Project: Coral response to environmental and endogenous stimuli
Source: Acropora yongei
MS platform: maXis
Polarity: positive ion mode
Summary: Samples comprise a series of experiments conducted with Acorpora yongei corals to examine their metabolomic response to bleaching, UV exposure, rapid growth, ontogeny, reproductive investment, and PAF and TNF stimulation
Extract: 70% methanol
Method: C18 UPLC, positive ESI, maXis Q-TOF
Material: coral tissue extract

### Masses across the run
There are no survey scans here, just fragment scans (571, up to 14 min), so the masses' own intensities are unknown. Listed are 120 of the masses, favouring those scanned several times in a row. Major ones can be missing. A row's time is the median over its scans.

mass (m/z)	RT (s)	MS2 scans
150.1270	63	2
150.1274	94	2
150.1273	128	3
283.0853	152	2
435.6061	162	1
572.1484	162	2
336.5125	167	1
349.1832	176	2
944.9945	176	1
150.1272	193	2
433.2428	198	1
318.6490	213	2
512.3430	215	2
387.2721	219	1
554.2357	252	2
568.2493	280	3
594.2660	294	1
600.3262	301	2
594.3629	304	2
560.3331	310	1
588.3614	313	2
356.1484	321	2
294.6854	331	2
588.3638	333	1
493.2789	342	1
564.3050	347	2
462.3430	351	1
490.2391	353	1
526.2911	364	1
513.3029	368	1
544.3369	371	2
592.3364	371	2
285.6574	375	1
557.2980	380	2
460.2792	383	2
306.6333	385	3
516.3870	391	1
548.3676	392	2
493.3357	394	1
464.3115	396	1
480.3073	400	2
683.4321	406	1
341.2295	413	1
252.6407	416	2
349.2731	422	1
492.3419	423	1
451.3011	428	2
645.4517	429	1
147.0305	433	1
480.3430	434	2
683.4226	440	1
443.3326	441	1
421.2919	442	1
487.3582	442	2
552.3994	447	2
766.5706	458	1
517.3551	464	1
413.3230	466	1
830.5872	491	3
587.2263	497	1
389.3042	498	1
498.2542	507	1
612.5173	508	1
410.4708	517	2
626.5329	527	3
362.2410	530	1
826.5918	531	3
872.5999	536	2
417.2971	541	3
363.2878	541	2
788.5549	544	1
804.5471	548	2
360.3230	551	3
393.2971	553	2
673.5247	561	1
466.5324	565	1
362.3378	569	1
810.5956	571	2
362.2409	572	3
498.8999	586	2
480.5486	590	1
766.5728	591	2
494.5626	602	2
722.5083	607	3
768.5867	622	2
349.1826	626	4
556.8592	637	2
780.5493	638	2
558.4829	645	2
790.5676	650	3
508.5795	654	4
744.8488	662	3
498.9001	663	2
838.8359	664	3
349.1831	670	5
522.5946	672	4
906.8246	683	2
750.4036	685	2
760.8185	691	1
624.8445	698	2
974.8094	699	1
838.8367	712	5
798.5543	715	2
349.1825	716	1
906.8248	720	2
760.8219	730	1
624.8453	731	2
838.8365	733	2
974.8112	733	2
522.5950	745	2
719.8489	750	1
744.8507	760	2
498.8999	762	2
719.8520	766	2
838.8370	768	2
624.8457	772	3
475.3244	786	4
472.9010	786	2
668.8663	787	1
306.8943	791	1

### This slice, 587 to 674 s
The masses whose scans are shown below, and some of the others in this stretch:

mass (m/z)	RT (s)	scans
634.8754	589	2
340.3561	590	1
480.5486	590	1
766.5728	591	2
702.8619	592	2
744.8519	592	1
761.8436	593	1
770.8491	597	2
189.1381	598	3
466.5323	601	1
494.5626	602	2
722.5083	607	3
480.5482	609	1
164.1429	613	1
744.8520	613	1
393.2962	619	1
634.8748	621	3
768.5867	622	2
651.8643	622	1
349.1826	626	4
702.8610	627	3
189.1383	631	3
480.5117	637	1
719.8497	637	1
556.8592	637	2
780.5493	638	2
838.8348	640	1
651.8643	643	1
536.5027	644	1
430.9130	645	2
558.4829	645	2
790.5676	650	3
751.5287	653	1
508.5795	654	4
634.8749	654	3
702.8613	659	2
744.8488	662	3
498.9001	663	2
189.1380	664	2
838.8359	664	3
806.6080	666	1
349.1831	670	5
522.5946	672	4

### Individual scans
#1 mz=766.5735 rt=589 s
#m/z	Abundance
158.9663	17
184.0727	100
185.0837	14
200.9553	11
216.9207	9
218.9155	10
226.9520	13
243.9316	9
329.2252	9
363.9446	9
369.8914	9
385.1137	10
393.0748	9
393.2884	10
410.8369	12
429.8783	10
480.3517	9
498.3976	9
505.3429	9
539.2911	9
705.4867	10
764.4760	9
Tentative composition C44H81NO7P+. Estimated probability 0.78.
Peak formulas, by exact mass:
  m/z 505.3429 C30H50O4P+
  m/z 498.3976 C32H52NO3+
  m/z 184.0727 C5H15NO4P+

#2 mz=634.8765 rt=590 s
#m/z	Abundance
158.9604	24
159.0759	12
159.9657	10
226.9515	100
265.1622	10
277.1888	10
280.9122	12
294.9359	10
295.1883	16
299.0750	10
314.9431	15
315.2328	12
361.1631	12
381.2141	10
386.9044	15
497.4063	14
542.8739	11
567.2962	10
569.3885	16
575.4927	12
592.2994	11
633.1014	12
Likely salt cluster ion. This scan alone may not settle the call. Estimated probability 0.74.

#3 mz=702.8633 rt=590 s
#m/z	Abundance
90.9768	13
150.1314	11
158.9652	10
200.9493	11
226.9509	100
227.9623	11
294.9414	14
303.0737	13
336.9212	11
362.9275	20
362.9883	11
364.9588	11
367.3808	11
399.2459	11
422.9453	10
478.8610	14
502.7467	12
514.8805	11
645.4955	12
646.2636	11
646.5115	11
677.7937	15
Likely salt cluster ion. This scan alone may not settle the call. Estimated probability 0.80.

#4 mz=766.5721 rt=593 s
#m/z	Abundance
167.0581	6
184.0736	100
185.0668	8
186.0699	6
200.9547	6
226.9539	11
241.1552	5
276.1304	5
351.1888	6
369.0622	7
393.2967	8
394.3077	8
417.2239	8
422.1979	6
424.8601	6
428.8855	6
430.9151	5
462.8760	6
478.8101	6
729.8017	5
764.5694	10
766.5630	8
Tentative composition C44H81NO7P+. Estimated probability 0.81.
Peak formulas, by exact mass:
  m/z 393.2967 C24H41O4+
  m/z 241.1552 C10H26O4P+

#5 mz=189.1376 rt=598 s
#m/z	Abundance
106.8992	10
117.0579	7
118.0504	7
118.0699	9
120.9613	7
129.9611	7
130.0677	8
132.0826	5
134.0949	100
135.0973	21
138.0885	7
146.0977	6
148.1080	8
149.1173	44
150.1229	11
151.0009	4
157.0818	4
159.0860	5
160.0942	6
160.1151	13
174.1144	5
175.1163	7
Tentative composition C12H17N2+. This scan alone may not settle the call. Estimated probability 0.76.
Peak formulas, by exact mass:
  m/z 146.0977 C10H12N+
  m/z 134.0949 C9H12N+
  m/z 132.0826 C9H10N+
Possible structures for C12H16N2 [M+H]+ (probability):
  2-(N,2,4,6-tetramethylanilino)acetonitrile, Cc1cc(C)c(N(C)CC#N)c(C)c1 0.22
  not listed 0.78

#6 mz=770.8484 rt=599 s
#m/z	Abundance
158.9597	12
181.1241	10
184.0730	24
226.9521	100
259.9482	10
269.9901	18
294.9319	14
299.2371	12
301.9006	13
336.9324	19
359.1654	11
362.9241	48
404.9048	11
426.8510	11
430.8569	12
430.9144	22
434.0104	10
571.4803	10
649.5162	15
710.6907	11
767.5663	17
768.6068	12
Likely salt cluster ion. This scan alone may not settle the call. Estimated probability 0.85.

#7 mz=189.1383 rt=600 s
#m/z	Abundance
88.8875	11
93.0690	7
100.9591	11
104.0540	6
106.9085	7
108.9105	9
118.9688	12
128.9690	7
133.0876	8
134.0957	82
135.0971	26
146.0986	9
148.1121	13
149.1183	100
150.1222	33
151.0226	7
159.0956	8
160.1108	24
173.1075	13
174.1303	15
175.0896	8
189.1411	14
Tentative composition C12H17N2+. This scan alone may not settle the call. Estimated probability 0.74.
Peak formulas, by exact mass:
  m/z 173.1075 C11H13N2+
  m/z 160.1108 C11H14N+
  m/z 148.1121 C10H14N+
  m/z 134.0957 C9H12N+
  m/z 93.0690 C7H9+

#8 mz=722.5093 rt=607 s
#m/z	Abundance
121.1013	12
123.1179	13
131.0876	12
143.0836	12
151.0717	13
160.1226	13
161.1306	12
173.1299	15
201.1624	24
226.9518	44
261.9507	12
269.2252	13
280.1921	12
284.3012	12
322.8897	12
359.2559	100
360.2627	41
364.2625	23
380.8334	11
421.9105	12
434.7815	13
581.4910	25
Tentative composition C41H73NO7P+.

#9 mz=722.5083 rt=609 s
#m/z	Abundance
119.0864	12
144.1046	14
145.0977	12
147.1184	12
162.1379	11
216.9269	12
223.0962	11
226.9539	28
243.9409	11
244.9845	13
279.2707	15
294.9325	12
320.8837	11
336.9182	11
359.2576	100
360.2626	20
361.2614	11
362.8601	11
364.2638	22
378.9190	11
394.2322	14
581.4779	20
Tentative composition C41H73NO7P+. Estimated probability 0.74.
Peak formulas, by exact mass:
  m/z 359.2576 C23H35O3+
  m/z 279.2707 C19H35O+
  m/z 244.9845 C8H6O7P+
  m/z 223.0962 C12H15O4+
  m/z 147.1184 C11H15+
  m/z 119.0864 C9H11+

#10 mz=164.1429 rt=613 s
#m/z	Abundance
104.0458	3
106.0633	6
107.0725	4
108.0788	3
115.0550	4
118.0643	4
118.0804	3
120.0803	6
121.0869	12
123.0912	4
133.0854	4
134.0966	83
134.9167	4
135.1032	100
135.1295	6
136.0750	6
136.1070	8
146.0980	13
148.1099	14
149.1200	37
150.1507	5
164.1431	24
Ion C11H18N+, likely [M+H]+ of C11H17N; structure open. Estimated probability 0.95.
Peak formulas, by exact mass:
  m/z 164.1431 C11H18N+ (precursor)
  m/z 134.0966 C9H12N+
  m/z 120.0803 C8H10N+
  m/z 106.0633 C7H8N+

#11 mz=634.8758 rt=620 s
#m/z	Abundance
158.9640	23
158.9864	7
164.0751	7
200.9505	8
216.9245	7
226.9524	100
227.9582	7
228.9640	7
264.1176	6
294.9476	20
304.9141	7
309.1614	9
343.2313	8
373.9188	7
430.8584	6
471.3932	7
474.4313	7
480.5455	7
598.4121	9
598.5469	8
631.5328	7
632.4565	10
Likely salt cluster ion. This scan alone may not settle the call. Estimated probability 0.75.

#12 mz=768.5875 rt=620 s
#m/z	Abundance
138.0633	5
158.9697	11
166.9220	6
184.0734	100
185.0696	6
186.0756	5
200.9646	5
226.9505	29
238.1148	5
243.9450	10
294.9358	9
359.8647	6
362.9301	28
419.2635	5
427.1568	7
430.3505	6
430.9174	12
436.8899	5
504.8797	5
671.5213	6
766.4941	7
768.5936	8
Tentative composition C44H83NO7P+. Estimated probability 0.57.
Peak formulas, by exact mass:
  m/z 768.5936 C44H83NO7P+ (precursor)
  m/z 184.0734 C5H15NO4P+
  m/z 158.9697 CH4O7P+

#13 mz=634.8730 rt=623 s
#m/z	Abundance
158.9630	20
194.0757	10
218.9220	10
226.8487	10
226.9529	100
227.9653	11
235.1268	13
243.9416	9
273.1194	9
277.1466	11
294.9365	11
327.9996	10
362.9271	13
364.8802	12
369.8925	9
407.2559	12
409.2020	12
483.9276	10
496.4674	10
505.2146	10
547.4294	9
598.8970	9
Likely salt cluster ion. This scan alone may not settle the call. Estimated probability 0.78.

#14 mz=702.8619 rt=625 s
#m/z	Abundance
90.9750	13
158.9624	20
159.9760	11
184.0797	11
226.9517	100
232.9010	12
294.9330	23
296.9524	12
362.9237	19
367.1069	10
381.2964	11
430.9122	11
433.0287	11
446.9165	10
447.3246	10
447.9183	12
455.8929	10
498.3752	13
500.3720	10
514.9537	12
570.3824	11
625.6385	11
Likely salt cluster ion. This scan alone may not settle the call. Estimated probability 0.80.

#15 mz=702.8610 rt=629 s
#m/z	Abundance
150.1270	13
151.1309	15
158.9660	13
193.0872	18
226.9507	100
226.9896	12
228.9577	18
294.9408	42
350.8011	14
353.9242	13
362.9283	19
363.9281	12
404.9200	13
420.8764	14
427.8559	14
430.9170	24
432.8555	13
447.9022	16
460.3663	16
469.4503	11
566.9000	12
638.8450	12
Likely salt cluster ion. This scan alone may not settle the call. Estimated probability 0.80.

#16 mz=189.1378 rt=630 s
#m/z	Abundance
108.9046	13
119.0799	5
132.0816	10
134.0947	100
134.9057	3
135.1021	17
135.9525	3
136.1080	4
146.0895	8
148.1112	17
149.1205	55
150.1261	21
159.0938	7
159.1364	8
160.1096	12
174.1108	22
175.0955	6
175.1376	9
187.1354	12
Tentative composition C12H17N2+. Estimated probability 0.50.
Peak formulas, by exact mass:
  m/z 148.1112 C10H14N+
  m/z 134.0947 C9H12N+
  m/z 132.0816 C9H10N+

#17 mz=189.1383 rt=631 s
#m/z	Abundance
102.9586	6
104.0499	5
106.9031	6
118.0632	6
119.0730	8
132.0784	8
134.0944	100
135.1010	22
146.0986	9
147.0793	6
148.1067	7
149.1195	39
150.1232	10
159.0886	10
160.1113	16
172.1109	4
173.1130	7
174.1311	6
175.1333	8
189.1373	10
The ion is C12H17N2+. Some main peaks are unassigned, so the spectrum may be mixed.

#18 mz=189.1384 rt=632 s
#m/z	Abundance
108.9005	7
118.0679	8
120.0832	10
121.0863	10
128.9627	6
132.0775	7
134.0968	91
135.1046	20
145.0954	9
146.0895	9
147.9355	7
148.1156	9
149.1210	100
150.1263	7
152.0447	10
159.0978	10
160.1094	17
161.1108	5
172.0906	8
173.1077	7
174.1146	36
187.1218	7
The ion is C12H17N2+. Estimated probability 0.99.
Peak formulas, by exact mass:
  m/z 173.1077 C11H13N2+
  m/z 134.0968 C9H12N+

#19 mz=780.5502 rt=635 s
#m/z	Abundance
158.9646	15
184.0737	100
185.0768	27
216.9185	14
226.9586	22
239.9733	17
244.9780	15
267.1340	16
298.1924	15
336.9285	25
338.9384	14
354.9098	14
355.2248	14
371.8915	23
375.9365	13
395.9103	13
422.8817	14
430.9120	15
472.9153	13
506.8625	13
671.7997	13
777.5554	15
Tentatively the lipid PC 36:5 (C44H78NO8P, [M+H]+). Some main peaks are unassigned, so the spectrum may be mixed.

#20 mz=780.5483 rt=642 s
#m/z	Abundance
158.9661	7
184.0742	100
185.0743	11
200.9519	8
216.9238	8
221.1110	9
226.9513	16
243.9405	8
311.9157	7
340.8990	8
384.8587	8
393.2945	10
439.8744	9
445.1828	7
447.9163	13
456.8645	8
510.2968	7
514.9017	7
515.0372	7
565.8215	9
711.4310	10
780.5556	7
Ion C44H79NO8P+, likely [M+H]+ of C44H78NO8P; structure open. Estimated probability 0.74.
Peak formulas, by exact mass:
  m/z 780.5556 C44H79NO8P+ (precursor)
  m/z 510.2968 C27H45NO6P+

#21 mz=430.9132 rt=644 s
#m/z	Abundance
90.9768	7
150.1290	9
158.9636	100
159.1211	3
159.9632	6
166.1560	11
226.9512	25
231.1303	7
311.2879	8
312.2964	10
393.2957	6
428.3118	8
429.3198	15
Likely salt cluster ion. Estimated probability 0.80.

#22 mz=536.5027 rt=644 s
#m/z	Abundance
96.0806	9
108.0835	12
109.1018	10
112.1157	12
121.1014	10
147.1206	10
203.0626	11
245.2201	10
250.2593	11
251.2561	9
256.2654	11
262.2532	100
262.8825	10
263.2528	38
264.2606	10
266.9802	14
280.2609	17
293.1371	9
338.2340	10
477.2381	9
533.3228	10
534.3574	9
Tentatively the lipid Cer 34:2;O2 (C34H65NO3, [M+H]+). Estimated probability 0.57.
Peak formulas, by exact mass:
  m/z 280.2609 C18H34NO+
  m/z 262.2532 C18H32N+
  m/z 256.2654 C16H34NO+
  m/z 121.1014 C9H13+
  m/z 109.1018 C8H13+
  m/z 96.0806 C6H10N+

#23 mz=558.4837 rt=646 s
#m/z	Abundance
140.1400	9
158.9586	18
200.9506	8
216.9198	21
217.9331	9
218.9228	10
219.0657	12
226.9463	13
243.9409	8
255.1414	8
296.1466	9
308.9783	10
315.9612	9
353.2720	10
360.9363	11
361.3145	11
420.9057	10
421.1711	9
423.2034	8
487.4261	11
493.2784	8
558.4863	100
Elutes with scan 22, and together they fit one molecule, C34H65NO3, as [M+H]+ there and [M+Na]+ here. That would make the ion C34H65NNaO3+.

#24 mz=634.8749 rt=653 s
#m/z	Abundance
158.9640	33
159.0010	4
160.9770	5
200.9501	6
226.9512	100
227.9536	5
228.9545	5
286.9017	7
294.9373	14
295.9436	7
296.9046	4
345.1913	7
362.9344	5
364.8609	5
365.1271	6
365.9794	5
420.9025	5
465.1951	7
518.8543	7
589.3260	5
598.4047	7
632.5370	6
Likely salt cluster ion. This scan alone may not settle the call. Estimated probability 0.78.

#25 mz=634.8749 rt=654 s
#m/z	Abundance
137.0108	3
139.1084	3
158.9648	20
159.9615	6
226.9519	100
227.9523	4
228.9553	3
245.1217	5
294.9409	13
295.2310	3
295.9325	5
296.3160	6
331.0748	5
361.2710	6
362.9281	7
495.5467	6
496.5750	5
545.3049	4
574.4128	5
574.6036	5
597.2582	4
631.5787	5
Likely salt cluster ion. Estimated probability 0.80.

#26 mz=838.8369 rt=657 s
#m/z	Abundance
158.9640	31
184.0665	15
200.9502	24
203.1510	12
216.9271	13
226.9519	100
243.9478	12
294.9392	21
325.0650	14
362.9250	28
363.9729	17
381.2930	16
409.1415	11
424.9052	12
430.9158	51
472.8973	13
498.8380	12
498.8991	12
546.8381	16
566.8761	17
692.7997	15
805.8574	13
Likely salt cluster ion. This scan alone may not settle the call. Estimated probability 0.73.

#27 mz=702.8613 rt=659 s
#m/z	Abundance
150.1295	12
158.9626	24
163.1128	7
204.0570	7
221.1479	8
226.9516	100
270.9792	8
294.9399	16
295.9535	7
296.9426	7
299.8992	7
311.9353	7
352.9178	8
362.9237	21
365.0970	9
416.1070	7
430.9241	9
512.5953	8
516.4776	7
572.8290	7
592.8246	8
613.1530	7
Likely salt cluster ion. This scan alone may not settle the call. Estimated probability 0.80.

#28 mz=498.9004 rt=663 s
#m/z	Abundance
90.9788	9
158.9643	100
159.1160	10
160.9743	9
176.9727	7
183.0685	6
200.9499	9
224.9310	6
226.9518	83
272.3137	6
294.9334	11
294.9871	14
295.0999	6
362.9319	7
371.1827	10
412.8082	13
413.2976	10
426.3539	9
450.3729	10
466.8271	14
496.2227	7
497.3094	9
Likely salt cluster ion. This scan alone may not settle the call. Estimated probability 0.78.

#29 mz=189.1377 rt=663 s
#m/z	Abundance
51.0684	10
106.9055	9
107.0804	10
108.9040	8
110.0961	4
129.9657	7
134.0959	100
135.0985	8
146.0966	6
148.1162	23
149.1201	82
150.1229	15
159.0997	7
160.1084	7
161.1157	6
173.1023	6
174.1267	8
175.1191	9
Tentative composition C12H17N2+. This scan alone may not settle the call. Estimated probability 0.54.
Peak formulas, by exact mass:
  m/z 146.0966 C10H12N+
  m/z 134.0959 C9H12N+

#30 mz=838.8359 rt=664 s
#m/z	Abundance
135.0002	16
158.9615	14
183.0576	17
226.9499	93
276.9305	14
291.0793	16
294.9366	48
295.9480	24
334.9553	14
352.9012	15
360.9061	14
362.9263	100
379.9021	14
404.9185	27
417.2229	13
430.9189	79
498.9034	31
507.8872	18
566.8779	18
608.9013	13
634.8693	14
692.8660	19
Likely salt cluster ion. This scan alone may not settle the call. Estimated probability 0.72.

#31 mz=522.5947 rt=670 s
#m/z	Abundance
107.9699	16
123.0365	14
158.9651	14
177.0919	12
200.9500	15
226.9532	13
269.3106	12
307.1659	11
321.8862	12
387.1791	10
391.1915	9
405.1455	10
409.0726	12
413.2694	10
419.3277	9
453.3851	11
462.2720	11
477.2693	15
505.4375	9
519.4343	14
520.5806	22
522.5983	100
Tentative composition C36H76N+.

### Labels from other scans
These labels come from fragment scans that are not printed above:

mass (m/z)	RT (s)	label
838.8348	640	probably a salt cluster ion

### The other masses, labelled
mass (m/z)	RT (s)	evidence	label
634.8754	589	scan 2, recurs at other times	probably a salt cluster ion (perhaps background, or a peak's tail)
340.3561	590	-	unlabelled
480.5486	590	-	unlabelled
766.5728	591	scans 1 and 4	tentatively C44H81NO7P+
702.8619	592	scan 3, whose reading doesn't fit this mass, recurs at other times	unlabelled (perhaps background, or a peak's tail)
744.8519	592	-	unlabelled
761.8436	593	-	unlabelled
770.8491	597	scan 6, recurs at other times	probably a salt cluster ion (perhaps background, or a peak's tail)
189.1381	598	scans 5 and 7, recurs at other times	tentatively C12H17N2+ (perhaps background, or a peak's tail)
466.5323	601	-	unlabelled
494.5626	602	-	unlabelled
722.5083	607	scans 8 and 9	tentatively C41H73NO7P+
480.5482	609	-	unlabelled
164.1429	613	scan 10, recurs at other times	probably C11H17N [M+H]+ (perhaps background, or a peak's tail)
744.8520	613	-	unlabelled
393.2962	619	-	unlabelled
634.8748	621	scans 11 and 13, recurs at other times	probably a salt cluster ion (perhaps background, or a peak's tail)
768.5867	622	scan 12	tentatively C44H83NO7P+
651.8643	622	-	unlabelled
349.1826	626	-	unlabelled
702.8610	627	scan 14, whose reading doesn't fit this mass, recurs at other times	unlabelled (perhaps background, or a peak's tail)
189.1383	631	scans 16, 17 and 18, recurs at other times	tentatively C12H17N2+ (perhaps background, or a peak's tail)
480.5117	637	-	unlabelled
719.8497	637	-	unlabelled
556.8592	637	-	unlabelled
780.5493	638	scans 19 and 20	tentatively PC 36:5, C44H78NO8P [M+H]+ (the spectrum may be mixed)
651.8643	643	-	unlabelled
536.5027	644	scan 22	tentatively Cer 34:2;O2, C34H65NO3 [M+H]+
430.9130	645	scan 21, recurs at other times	probably a salt cluster ion (perhaps background, or a peak's tail)
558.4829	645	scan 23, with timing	probably [M+Na]+ of the molecule that gives 536.5027 (tentatively Cer 34:2;O2)
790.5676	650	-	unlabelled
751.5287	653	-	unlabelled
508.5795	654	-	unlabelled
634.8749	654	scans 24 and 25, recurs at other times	probably a salt cluster ion (perhaps background, or a peak's tail)
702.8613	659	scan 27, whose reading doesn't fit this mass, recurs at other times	unlabelled (perhaps background, or a peak's tail)
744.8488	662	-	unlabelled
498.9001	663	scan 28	probably a salt cluster ion
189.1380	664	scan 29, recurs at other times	tentatively C12H17N2+ (perhaps background, or a peak's tail)
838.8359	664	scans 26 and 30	probably a salt cluster ion
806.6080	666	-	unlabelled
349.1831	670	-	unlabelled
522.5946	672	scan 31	tentatively C36H76N+

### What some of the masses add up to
- At 644 s, 2 masses probably come from one molecule, tentatively Cer 34:2;O2 (C34H65NO3): 536.5027 [M+H]+ and 558.4829 [M+Na]+.